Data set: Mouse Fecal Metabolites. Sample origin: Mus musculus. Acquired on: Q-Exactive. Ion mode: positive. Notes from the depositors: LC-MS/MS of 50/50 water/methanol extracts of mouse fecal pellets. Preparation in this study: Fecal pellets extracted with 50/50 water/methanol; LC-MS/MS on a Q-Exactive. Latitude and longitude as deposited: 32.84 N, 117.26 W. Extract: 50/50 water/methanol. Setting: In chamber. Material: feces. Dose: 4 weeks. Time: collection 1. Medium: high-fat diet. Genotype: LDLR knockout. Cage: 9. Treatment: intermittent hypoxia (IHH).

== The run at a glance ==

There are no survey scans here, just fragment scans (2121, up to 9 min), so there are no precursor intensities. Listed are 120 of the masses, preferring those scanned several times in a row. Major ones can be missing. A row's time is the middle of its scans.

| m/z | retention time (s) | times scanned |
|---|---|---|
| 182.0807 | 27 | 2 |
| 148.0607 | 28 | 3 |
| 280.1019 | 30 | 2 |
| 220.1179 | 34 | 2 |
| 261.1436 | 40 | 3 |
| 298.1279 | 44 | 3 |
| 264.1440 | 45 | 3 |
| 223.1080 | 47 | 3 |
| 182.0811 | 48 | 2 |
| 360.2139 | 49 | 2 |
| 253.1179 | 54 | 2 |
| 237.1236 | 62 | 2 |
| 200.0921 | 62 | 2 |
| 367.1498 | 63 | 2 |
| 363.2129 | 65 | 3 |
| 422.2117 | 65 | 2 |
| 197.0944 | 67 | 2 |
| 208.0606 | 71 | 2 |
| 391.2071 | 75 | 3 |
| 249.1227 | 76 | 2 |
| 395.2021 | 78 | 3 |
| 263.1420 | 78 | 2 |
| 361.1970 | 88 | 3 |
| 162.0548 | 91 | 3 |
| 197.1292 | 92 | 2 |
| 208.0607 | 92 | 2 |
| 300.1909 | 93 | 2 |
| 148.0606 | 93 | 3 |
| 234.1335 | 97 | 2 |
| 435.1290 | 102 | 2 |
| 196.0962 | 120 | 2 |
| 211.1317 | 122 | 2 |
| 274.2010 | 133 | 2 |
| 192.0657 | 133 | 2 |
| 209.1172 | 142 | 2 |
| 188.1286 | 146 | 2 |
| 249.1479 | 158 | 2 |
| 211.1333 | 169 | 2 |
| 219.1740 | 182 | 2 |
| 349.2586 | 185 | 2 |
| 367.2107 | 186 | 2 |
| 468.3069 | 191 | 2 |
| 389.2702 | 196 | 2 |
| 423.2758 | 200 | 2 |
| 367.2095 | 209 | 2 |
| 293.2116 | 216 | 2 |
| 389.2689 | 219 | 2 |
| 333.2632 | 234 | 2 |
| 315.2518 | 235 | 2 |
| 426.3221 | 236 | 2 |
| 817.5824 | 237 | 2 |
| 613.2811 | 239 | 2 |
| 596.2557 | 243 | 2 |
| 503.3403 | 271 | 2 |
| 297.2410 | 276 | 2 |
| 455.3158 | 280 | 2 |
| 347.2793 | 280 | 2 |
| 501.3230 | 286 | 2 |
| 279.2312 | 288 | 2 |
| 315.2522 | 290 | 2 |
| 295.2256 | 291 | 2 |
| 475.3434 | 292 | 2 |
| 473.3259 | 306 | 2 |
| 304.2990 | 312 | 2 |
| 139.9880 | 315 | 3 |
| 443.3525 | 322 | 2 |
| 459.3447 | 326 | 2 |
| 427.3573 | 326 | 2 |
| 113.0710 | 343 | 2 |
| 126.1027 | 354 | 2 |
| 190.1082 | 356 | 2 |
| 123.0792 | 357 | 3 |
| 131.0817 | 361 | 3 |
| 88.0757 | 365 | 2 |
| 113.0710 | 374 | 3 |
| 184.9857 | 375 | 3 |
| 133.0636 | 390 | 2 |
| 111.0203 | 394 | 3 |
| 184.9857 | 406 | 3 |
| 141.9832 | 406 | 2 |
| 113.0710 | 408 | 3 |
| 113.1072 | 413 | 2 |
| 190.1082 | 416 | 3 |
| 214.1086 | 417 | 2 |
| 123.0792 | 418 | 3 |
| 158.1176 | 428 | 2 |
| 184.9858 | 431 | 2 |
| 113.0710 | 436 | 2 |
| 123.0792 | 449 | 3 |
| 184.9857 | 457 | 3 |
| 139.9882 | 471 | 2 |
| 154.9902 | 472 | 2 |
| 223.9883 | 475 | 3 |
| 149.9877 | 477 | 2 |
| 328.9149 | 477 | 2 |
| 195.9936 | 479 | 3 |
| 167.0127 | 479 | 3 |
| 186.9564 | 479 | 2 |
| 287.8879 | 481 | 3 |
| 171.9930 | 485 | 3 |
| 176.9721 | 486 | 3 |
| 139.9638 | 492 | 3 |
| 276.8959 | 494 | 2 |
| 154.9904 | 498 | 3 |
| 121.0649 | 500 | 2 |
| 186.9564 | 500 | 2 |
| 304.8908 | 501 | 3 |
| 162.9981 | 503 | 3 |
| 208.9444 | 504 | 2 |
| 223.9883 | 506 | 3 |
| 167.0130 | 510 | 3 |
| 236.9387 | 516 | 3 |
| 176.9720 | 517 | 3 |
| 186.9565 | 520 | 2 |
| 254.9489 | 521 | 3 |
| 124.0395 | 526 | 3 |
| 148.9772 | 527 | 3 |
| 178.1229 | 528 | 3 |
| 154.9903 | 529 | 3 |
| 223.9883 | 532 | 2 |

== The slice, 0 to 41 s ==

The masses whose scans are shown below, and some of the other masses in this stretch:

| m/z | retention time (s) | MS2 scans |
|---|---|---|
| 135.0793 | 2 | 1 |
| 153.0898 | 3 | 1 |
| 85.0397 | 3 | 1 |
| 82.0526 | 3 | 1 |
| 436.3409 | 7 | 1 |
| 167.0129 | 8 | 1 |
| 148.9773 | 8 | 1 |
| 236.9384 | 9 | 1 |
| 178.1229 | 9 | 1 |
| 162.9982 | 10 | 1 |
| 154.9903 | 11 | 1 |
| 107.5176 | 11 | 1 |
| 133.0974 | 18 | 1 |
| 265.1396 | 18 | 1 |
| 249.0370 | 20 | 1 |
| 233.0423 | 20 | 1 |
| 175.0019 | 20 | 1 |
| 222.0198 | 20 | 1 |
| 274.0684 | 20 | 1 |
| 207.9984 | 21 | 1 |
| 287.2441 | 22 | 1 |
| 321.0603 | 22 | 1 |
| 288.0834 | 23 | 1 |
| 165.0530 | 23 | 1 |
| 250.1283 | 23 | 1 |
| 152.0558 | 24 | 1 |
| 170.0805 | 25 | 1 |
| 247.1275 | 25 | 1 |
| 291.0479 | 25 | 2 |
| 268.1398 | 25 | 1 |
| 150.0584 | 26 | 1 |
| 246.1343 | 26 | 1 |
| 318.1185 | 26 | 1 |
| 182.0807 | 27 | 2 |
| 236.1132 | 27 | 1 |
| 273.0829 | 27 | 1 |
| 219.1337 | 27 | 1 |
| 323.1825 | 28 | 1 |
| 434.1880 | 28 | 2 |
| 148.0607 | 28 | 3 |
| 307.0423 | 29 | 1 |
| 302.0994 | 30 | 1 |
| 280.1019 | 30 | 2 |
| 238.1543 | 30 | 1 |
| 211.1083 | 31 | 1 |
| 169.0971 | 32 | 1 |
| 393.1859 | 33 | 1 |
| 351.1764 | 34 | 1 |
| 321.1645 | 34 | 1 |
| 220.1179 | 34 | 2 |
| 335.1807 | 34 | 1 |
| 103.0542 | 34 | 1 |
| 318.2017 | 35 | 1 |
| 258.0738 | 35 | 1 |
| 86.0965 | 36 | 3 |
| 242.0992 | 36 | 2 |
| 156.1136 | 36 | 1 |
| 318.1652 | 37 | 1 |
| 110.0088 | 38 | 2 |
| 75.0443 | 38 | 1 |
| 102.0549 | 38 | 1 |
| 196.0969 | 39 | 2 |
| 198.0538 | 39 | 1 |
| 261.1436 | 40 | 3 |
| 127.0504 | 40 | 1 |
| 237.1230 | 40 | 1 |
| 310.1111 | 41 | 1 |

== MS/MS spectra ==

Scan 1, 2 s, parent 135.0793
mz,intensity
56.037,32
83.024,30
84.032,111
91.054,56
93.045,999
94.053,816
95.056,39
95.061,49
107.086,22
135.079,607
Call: Tentative composition C9H11O+. A better scan would help confirm this. Some main peaks are unassigned, so the spectrum may be mixed.

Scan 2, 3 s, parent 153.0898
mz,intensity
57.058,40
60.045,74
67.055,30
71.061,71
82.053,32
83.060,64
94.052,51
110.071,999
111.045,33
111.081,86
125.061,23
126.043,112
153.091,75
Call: Ion C9H13O2+, likely [M+H]+ of C9H12O2; structure open. (p = 0.71).
Fragment ions: 111.081 C7H11O+ loss of C2H2O | 153.091 C9H13O2+ (precursor)
Candidates for C9H12O2 [M+H]+, with the chance of each: 3,5-Dimethoxytoluene, COc1cc(C)cc(OC)c1 18% | Trimethylhydroquinone, Cc1cc(O)c(C)c(C)c1O 7% | 4-methyl-2-propylcyclopent-4-ene-1,3-dione, CCCC1C(=O)C=C(C)C1=O 7% | 1-(5-methoxycyclohexa-1,4-dien-1-yl)ethanone, COC1=CCC=C(C(C)=O)C1 5% | other 63%

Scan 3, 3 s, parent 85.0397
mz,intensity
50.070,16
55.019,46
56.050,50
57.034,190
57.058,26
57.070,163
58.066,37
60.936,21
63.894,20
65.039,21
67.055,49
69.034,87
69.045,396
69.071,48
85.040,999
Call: Ion C3H5N2O+, likely [M+H]+ of C3H4N2O; structure open.

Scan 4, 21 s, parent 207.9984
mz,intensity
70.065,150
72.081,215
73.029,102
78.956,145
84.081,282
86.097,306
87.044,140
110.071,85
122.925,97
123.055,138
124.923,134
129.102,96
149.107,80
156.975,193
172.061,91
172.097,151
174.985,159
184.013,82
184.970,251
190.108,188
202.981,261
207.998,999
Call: Neutral losses: C5H7NO3 to 78.956.

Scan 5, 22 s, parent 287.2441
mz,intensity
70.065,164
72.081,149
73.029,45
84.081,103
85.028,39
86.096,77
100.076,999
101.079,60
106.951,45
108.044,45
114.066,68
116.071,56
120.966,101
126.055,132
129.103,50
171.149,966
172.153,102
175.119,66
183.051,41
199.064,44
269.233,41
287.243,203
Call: Tentatively N1,N12-Diacetylspermine, CC(=O)NCCCNCCCCNCCCNC(C)=O (C14H30N4O2, [M+H]+). (p = 0.70). Likely class: Carboximidic acids and derivatives.
Fragment ions: 70.065 C4H8N+ | 72.081 C4H10N+ | 73.029 C3H5O2+ | 84.081 C5H10N+ | 86.096 C5H12N+ | 100.076 C5H10NO+ | 108.044 C6H6NO+ | 114.066 C4H8N3O+ | 116.071 C5H10NO2+ | 126.055 C6H8NO2+ | 129.103 C6H13N2O+ | 171.149 C9H19N2O+ | 175.119 C6H15N4O2+ | 269.233 C14H29N4O+ loss of H2O | 287.243 C14H31N4O2+ (precursor)
Candidates for C14H30N4O2 [M+H]+, with the chance of each: N1,N12-Diacetylspermine, CC(=O)NCCCNCCCCNCCCNC(C)=O 70% | other 30%

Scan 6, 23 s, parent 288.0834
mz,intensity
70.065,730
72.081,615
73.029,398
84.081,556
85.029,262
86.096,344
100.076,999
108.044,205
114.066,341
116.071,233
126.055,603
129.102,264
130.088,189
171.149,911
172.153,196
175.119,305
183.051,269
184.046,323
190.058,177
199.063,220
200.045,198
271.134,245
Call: Fragments with one fitting formula: 116.071 C5H10NO2+, 86.096 C5H12N+, 85.029 C4H5O2+, 84.081 C5H10N+, 73.029 C3H5O2+, 72.081 C4H10N+, 70.065 C4H8N+.

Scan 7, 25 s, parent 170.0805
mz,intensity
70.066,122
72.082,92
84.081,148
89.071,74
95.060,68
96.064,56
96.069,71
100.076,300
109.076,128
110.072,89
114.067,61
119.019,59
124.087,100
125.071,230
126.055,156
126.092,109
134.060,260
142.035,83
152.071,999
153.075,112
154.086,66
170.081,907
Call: Tentatively pyridoxine, Cc1ncc(CO)c(CO)c1O (C8H11NO3, [M+H]+). (p = 0.66).
Fragment ions: 70.066 C4H8N+ | 72.082 C4H10N+ loss of C4H2O3 | 84.081 C5H10N+ loss of C3H2O3 | 100.076 C5H10NO+ loss of C3H2O2 | 126.055 C6H8NO2+ loss of C2H4O | 126.092 C7H12NO+ loss of CO2 | 134.060 C8H8NO+ loss of 2 H2O | 152.071 C8H10NO2+ loss of H2O | 170.081 C8H12NO3+ (precursor)
Candidates for C8H11NO3 [M+H]+, with the chance of each: pyridoxine, Cc1ncc(CO)c(CO)c1O 66% | other 34%

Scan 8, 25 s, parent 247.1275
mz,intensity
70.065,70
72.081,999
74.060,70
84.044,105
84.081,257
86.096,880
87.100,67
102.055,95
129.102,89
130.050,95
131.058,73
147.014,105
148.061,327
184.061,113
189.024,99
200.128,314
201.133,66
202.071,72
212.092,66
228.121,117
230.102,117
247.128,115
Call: Ion C10H19N2O5+, likely [M+H]+ of C10H18N2O5; structure open. (p = 0.91).
Fragment ions: 70.065 C4H8N+ | 72.081 C4H10N+ | 74.060 C3H8NO+ | 84.044 C4H6NO+ | 84.081 C5H10N+ | 86.096 C5H12N+ | 102.055 C4H8NO2+ | 129.102 C6H13N2O+ | 130.050 C5H8NO3+ | 148.061 C5H10NO4+ loss of C5H9NO | 184.061 C8H10NO4+ | 202.071 C8H12NO5+ loss of C2H7N | 212.092 C10H14NO4+ loss of H2O + NH3 | 230.102 C10H16NO5+ loss of NH3 | 247.128 C10H19N2O5+ (precursor)
Candidates for C10H18N2O5 [M+H]+, with the chance of each: Ile-Asp, CCC(C)C(N)C(=O)NC(CC(=O)O)C(=O)O 13% | Leu-Asp, CC(C)CC(N)C(=O)NC(CC(=O)O)C(=O)O 11% | Asp-Ile, CCC(C)C(NC(=O)C(N)CC(=O)O)C(=O)O 7% | other 69%

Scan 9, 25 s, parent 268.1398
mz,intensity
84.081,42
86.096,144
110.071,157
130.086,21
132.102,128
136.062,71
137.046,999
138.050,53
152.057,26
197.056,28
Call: Tentative composition C10H22NO7+. This ion alone may not settle the call. (p = 0.84).
Fragment ions: 84.081 C5H10N+ | 86.096 C5H12N+ | 132.102 C6H14NO2+

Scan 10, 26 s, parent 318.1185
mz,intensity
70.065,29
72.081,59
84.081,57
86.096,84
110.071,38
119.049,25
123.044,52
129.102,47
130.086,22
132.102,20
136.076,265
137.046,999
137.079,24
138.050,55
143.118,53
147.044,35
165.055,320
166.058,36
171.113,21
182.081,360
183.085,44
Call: Fragments with one fitting formula: 86.096 C5H12N+, 84.081 C5H10N+, 72.081 C4H10N+.

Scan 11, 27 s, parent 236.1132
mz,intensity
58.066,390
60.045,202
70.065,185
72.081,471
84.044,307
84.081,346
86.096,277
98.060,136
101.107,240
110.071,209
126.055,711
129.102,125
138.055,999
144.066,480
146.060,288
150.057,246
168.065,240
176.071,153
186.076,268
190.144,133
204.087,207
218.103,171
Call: [M+H]+ of C9H17NO6; a weak lead is Methyl 2-acetamido-2-deoxy-glucopyranoside, COC1OC(CO)C(O)C(O)C1NC(C)=O or something close to it. (p = 0.67). Likely class: Organooxygen compounds.
Fragment ions: 58.066 C3H8N+ | 60.045 C2H6NO+ | 70.065 C4H8N+ | 72.081 C4H10N+ | 84.044 C4H6NO+ | 84.081 C5H10N+ | 86.096 C5H12N+ | 98.060 C5H8NO+ | 126.055 C6H8NO2+ | 138.055 C7H8NO2+ | 144.066 C6H10NO3+ loss of C3H8O3 | 146.060 C9H8NO+ | 168.065 C8H10NO3+ | 186.076 C8H12NO4+ | 204.087 C8H14NO5+ loss of CH4O | 218.103 C9H16NO5+ loss of H2O
Candidates for C9H17NO6 [M+H]+, with the chance of each: Methyl 2-acetamido-2-deoxy-glucopyranoside, COC1OC(CO)C(O)C(O)C1NC(C)=O 20% | COC1C(O)C(CO)OC(O)C1NC(C)=O 3% | other 77%

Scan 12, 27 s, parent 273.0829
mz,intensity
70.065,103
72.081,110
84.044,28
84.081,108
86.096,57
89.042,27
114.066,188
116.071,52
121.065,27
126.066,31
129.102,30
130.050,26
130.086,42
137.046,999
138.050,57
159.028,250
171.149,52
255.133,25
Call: Tentative composition C10H9N8O2+. A better scan would help confirm this. (p = 0.73).
Fragment ions: 137.046 C5H5N4O+

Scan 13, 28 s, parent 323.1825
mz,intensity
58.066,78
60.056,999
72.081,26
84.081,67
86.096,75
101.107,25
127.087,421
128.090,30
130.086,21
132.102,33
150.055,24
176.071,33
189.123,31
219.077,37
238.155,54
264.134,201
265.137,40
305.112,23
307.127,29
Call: Tentative composition C14H23N6O3+. (p = 0.58).
Fragment ions: 58.066 C3H8N+ | 84.081 C5H10N+ | 86.096 C5H12N+ | 127.087 C6H11N2O+ | 238.155 C12H20N3O2+ loss of C2H3N3O | 264.134 C13H18N3O3+ loss of CH5N3

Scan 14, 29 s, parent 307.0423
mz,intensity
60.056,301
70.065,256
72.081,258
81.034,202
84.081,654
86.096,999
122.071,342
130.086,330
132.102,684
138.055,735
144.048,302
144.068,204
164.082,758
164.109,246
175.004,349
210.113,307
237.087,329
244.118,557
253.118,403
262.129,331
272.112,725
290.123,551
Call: Fragments with one fitting formula: 86.096 C5H12N+, 84.081 C5H10N+, 72.081 C4H10N+, 70.065 C4H8N+.

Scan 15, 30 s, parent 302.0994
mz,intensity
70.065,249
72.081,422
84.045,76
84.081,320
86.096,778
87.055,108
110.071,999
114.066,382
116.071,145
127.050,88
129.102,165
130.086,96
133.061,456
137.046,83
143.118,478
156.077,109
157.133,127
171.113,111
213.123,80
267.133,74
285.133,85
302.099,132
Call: Tentative composition C14H17NNaO5+. This ion alone may not settle the call. (p = 0.60).
Fragment ions: 70.065 C4H8N+ | 72.081 C4H10N+ | 84.045 C4H6NO+ | 84.081 C5H10N+ | 86.096 C5H12N+ | 116.071 C5H10NO2+ | 130.086 C6H12NO2+ | 302.099 C14H17NNaO5+ (precursor)

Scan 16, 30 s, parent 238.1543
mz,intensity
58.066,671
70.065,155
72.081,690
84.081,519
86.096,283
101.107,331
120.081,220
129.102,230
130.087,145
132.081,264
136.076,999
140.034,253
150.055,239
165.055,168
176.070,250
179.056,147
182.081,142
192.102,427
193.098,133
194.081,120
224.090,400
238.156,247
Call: Ion C12H20N3O2+, likely [M+H]+ of C12H19N3O2; structure open. (p = 0.87).
Fragment ions: 58.066 C3H8N+ | 70.065 C4H8N+ | 72.081 C4H10N+ | 84.081 C5H10N+ | 86.096 C5H12N+ | 101.107 C5H13N2+ | 120.081 C8H10N+ | 129.102 C6H13N2O+ | 130.087 C6H12NO2+ | 132.081 C9H10N+ | 136.076 C8H10NO+ | 150.055 C8H8NO2+ loss of C4H12N2 | 192.102 C11H14NO2+ loss of CH6N2 | 193.098 C10H13N2O2+ loss of C2H7N | 238.156 C12H20N3O2+ (precursor)

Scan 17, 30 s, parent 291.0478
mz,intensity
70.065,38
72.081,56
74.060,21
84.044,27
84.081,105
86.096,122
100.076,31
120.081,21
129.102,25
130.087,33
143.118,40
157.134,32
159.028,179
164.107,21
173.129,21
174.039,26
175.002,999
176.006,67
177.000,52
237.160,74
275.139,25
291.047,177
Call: Fragments with one fitting formula: 86.096 C5H12N+, 84.081 C5H10N+, 72.081 C4H10N+.

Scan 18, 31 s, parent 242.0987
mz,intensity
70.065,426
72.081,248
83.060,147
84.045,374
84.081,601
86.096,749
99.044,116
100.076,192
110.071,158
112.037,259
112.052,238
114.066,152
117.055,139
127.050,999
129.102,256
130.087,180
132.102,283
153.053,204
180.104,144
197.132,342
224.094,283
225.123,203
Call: Fragments with one fitting formula: 117.055 C5H9O3+, 86.096 C5H12N+, 84.081 C5H10N+, 84.045 C4H6NO+, 72.081 C4H10N+, 70.065 C4H8N+.

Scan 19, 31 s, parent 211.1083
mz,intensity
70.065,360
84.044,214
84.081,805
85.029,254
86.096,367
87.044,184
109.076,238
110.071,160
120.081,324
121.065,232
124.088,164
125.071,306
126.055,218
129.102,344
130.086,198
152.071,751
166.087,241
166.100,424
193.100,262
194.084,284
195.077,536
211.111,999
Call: Tentative formulas, best first: C10H15N2O3+, score 0.89. The first would be C10H14N2O3 as [M+H]+. Under C10H15N2O3+: fragment formulas: 195.077 C9H11N2O3+, 166.087 C9H12NO2+, 152.071 C8H10NO2+, 130.086 C6H12NO2+, 129.102 C6H13N2O+, 126.055 C6H8NO2+, 125.071 C6H9N2O+, 121.065 C8H9O+, 120.081 C8H10N+, 109.076 C6H9N2+, 87.044 C4H7O2+, 86.096 C5H12N+, 85.029 C4H5O2+, 84.081 C5H10N+, 84.044 C4H6NO+, 70.065 C4H8N+. Neutral losses: CH3NO to 166.087.

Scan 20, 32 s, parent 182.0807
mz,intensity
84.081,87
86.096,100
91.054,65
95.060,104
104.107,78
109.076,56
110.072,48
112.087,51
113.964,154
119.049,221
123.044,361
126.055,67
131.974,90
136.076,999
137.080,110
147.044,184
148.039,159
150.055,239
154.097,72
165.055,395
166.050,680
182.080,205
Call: Likely Tyrosine, NC(Cc1ccc(O)cc1)C(=O)O (C9H11NO3, [M+H]+). (p = 0.80).
Fragment ions: 84.081 C5H10N+ loss of C4H2O3 | 91.054 C7H7+ benzyl/tropylium | 119.049 C8H7O+ loss of CH5NO2 | 123.044 C7H7O2+ loss of C2H5NO | 126.055 C6H8NO2+ loss of C3H4O | 136.076 C8H10NO+ tyrosine immonium | 147.044 C9H7O2+ loss of H2O + NH3 | 148.039 C8H6NO2+ | 150.055 C8H8NO2+ loss of CH4O | 165.055 C9H9O3+ loss of NH3 | 166.050 C8H8NO3+ loss of CH4 | 182.080 C9H12NO3+ (precursor)
Candidates for C9H11NO3 [M+H]+, with the chance of each: Tyrosine, NC(Cc1ccc(O)cc1)C(=O)O 80% | other 20%

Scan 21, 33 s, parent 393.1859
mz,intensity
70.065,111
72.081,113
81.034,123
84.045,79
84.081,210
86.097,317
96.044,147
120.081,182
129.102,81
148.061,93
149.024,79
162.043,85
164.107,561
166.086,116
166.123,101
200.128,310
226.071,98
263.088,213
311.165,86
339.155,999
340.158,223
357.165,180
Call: Ion C16H29N2O9+, likely [M+H]+ of C16H28N2O9; structure open. (p = 0.74).
Fragment ions: 70.065 C4H8N+ | 72.081 C4H10N+ | 81.034 C5H5O+ | 84.045 C4H6NO+ | 84.081 C5H10N+ | 86.097 C5H12N+ | 96.044 C5H6NO+ | 120.081 C8H10N+ | 129.102 C6H13N2O+ | 148.061 C5H10NO4+ | 149.024 C8H5O3+ | 164.107 C10H14NO+ | 166.086 C9H12NO2+ | 166.123 C10H16NO+ | 200.128 C10H18NO3+ | 263.088 C9H15N2O7+ | 339.155 C16H23N2O6+ loss of 3 H2O | 357.165 C16H25N2O7+ loss of 2 H2O

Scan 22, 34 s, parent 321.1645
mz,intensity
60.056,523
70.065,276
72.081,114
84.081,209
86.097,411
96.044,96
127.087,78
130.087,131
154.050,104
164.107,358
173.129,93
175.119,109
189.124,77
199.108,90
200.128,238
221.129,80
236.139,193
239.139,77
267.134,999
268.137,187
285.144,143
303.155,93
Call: Tentative formulas, best first: C13H25N2O7+, score 0.57. The first would be C13H24N2O7 as [M+H]+. Under C13H25N2O7+: peaks explained: 303.155 C13H23N2O6+, 285.144 C13H21N2O5+, 267.134 C13H19N2O4+, 239.139 C12H19N2O3+, 221.129 C12H17N2O2+, 200.128 C10H18NO3+, 199.108 C9H15N2O3+, 189.124 C8H17N2O3+, 173.129 C8H17N2O2+, 164.107 C10H14NO+, 154.050 C7H8NO3+, 130.087 C6H12NO2+, 127.087 C6H11N2O+, 96.044 C5H6NO+, 86.097 C5H12N+, 84.081 C5H10N+, 72.081 C4H10N+, 70.065 C4H8N+. Neutral losses: 2 H2O to 285.144, 3 H2O to 267.134.

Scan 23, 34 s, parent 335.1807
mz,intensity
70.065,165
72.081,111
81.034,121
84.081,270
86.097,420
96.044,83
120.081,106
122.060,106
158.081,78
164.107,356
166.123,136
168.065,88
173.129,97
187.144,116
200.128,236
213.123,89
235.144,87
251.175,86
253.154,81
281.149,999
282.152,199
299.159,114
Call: Tentative formulas, best first: C14H27N2O7+, score 0.27. Neutral losses: 2 H2O to 299.159, 3 H2O to 281.149. Fragments with one fitting formula: 120.081 C8H10N+, 86.097 C5H12N+, 84.081 C5H10N+, 72.081 C4H10N+, 70.065 C4H8N+.

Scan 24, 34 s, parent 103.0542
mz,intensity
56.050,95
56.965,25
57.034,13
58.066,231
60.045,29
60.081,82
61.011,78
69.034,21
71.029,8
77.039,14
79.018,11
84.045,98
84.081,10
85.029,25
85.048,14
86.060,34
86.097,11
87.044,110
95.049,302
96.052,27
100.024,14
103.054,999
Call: Ion formula C8H7+; adduct and structure open. A better scan would help confirm this.

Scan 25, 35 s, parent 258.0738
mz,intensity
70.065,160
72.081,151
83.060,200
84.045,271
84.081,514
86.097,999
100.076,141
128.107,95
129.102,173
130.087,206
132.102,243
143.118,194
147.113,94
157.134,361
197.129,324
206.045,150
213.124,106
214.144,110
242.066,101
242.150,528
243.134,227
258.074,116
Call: Fragments with one fitting formula: 86.097 C5H12N+, 84.081 C5H10N+, 84.045 C4H6NO+, 83.060 C4H7N2+, 72.081 C4H10N+, 70.065 C4H8N+.

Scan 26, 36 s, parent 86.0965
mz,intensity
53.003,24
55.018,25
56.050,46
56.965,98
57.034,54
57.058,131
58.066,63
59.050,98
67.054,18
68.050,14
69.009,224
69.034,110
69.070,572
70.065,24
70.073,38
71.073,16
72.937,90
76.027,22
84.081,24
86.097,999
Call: Tentative composition C5H12N+. May be an in-source fragment. (p = 0.87).
Fragment ions: 56.050 C3H6N+ loss of C2H6 | 58.066 C3H8N+ loss of C2H4 | 69.070 C5H9+ loss of NH3 | 70.065 C4H8N+ loss of CH4 | 86.097 C5H12N+ (precursor)

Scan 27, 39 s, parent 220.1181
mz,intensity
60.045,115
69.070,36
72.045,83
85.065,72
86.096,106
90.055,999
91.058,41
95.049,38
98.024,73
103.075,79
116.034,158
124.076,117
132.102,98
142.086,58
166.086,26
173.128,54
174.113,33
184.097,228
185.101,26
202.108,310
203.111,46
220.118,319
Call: [M+H]+ of pantothenic acid (C9H17NO5); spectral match. OC(C(=O)NCCC(=O)O)C(C)(C)CO.
Fragment ions: 69.070 C5H9+ | 72.045 C3H6NO+ | 85.065 C5H9O+ | 86.096 C5H12N+ | 90.055 C3H8NO2+ | 95.049 C6H7O+ | 98.024 C4H4NO2+ | 103.075 C5H11O2+ | 116.034 C4H6NO3+ | 124.076 C7H10NO+ | 142.086 C7H12NO2+ loss of C2H6O3 | 166.086 C9H12NO2+ loss of 3 H2O | 174.113 C8H16NO3+ loss of CH2O2 | 184.097 C9H14NO3+ loss of 2 H2O | 202.108 C9H16NO4+ loss of H2O | 220.118 C9H18NO5+ (precursor)

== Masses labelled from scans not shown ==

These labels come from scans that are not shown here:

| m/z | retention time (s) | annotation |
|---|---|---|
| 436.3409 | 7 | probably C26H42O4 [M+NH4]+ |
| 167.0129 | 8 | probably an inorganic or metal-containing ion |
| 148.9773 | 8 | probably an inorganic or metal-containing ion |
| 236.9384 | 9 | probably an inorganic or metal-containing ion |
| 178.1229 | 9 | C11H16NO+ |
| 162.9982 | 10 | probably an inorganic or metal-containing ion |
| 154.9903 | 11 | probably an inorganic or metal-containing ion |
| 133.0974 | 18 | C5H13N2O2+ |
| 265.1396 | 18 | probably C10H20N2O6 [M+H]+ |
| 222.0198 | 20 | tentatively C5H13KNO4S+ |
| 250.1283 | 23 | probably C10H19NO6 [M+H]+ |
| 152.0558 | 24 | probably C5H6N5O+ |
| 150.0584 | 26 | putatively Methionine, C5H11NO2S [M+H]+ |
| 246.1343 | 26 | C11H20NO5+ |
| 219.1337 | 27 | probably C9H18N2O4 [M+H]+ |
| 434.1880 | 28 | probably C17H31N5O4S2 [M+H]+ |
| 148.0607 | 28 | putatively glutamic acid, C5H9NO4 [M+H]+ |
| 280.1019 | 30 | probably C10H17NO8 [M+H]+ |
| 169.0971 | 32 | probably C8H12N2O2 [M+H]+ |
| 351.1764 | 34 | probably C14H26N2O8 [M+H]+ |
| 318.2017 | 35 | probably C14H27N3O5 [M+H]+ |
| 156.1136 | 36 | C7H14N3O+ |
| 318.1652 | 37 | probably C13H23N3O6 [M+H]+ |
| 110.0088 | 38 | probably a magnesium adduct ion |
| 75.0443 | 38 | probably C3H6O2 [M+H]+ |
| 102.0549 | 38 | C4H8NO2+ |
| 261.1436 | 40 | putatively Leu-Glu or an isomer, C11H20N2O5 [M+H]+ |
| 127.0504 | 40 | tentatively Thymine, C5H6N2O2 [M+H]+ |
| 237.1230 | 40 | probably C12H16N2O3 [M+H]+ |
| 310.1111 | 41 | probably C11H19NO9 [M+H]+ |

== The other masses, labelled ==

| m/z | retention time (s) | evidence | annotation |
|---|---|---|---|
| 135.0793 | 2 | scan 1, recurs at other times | tentatively C9H11O+ (the spectrum may be mixed) (perhaps background, or a peak's tail) |
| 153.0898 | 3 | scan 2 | probably C9H12O2 [M+H]+ |
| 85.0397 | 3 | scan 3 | probably C3H4N2O [M+H]+ |
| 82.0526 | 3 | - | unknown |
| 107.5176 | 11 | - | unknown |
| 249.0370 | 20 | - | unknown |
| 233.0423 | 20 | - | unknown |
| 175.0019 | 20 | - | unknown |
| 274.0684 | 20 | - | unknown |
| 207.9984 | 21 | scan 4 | unknown |
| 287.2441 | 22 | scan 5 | tentatively N1,N12-Diacetylspermine, C14H30N4O2 [M+H]+ |
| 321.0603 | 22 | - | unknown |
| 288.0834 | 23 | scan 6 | unknown |
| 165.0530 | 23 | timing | probably [M+H-NH3]+ of the molecule that gives 182.0807 (likely Tyrosine) |
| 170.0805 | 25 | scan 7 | tentatively pyridoxine, C8H11NO3 [M+H]+ |
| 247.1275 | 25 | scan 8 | probably C10H18N2O5 [M+H]+ |
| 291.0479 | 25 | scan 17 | unknown |
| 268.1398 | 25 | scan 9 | tentatively C10H22NO7+ |
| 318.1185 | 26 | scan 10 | unknown |
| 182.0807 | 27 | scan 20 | likely Tyrosine, C9H11NO3 [M+H]+ |
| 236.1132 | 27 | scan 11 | tentatively Methyl 2-acetamido-2-deoxy-glucopyranoside or an isomer, C9H17NO6 [M+H]+ |
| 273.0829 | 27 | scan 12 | tentatively C10H9N8O2+ |
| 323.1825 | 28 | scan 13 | tentatively C14H23N6O3+ |
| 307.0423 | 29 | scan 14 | unknown |
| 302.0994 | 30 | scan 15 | tentatively C14H17NNaO5+ |
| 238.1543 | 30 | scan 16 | probably C12H19N3O2 [M+H]+ |
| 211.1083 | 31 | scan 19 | unknown |
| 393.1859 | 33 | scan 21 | probably C16H28N2O9 [M+H]+ |
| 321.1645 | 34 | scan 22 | unknown |
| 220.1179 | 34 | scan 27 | putatively pantothenic acid, C9H17NO5 [M+H]+ |
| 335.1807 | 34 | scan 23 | unknown |
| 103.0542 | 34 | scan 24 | probably C8H7+ |
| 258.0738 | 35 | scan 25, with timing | probably [M+K]+ of the molecule that gives 220.1179 (putatively pantothenic acid) |
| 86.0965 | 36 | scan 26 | tentatively C5H12N+ |
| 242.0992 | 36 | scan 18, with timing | probably [M+Na]+ of the molecule that gives 220.1179 (putatively pantothenic acid) |
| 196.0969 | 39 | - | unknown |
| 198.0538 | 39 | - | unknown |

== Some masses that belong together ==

- At 27 s, 2 masses probably come from one molecule, likely Tyrosine (C9H11NO3): 182.0807 [M+H]+ and 165.0530 [M+H-NH3]+.
- At 34 s, 3 masses probably come from one molecule, putatively pantothenic acid (C9H17NO5): 220.1179 [M+H]+, 242.0992 [M+Na]+ and 258.0738 [M+K]+.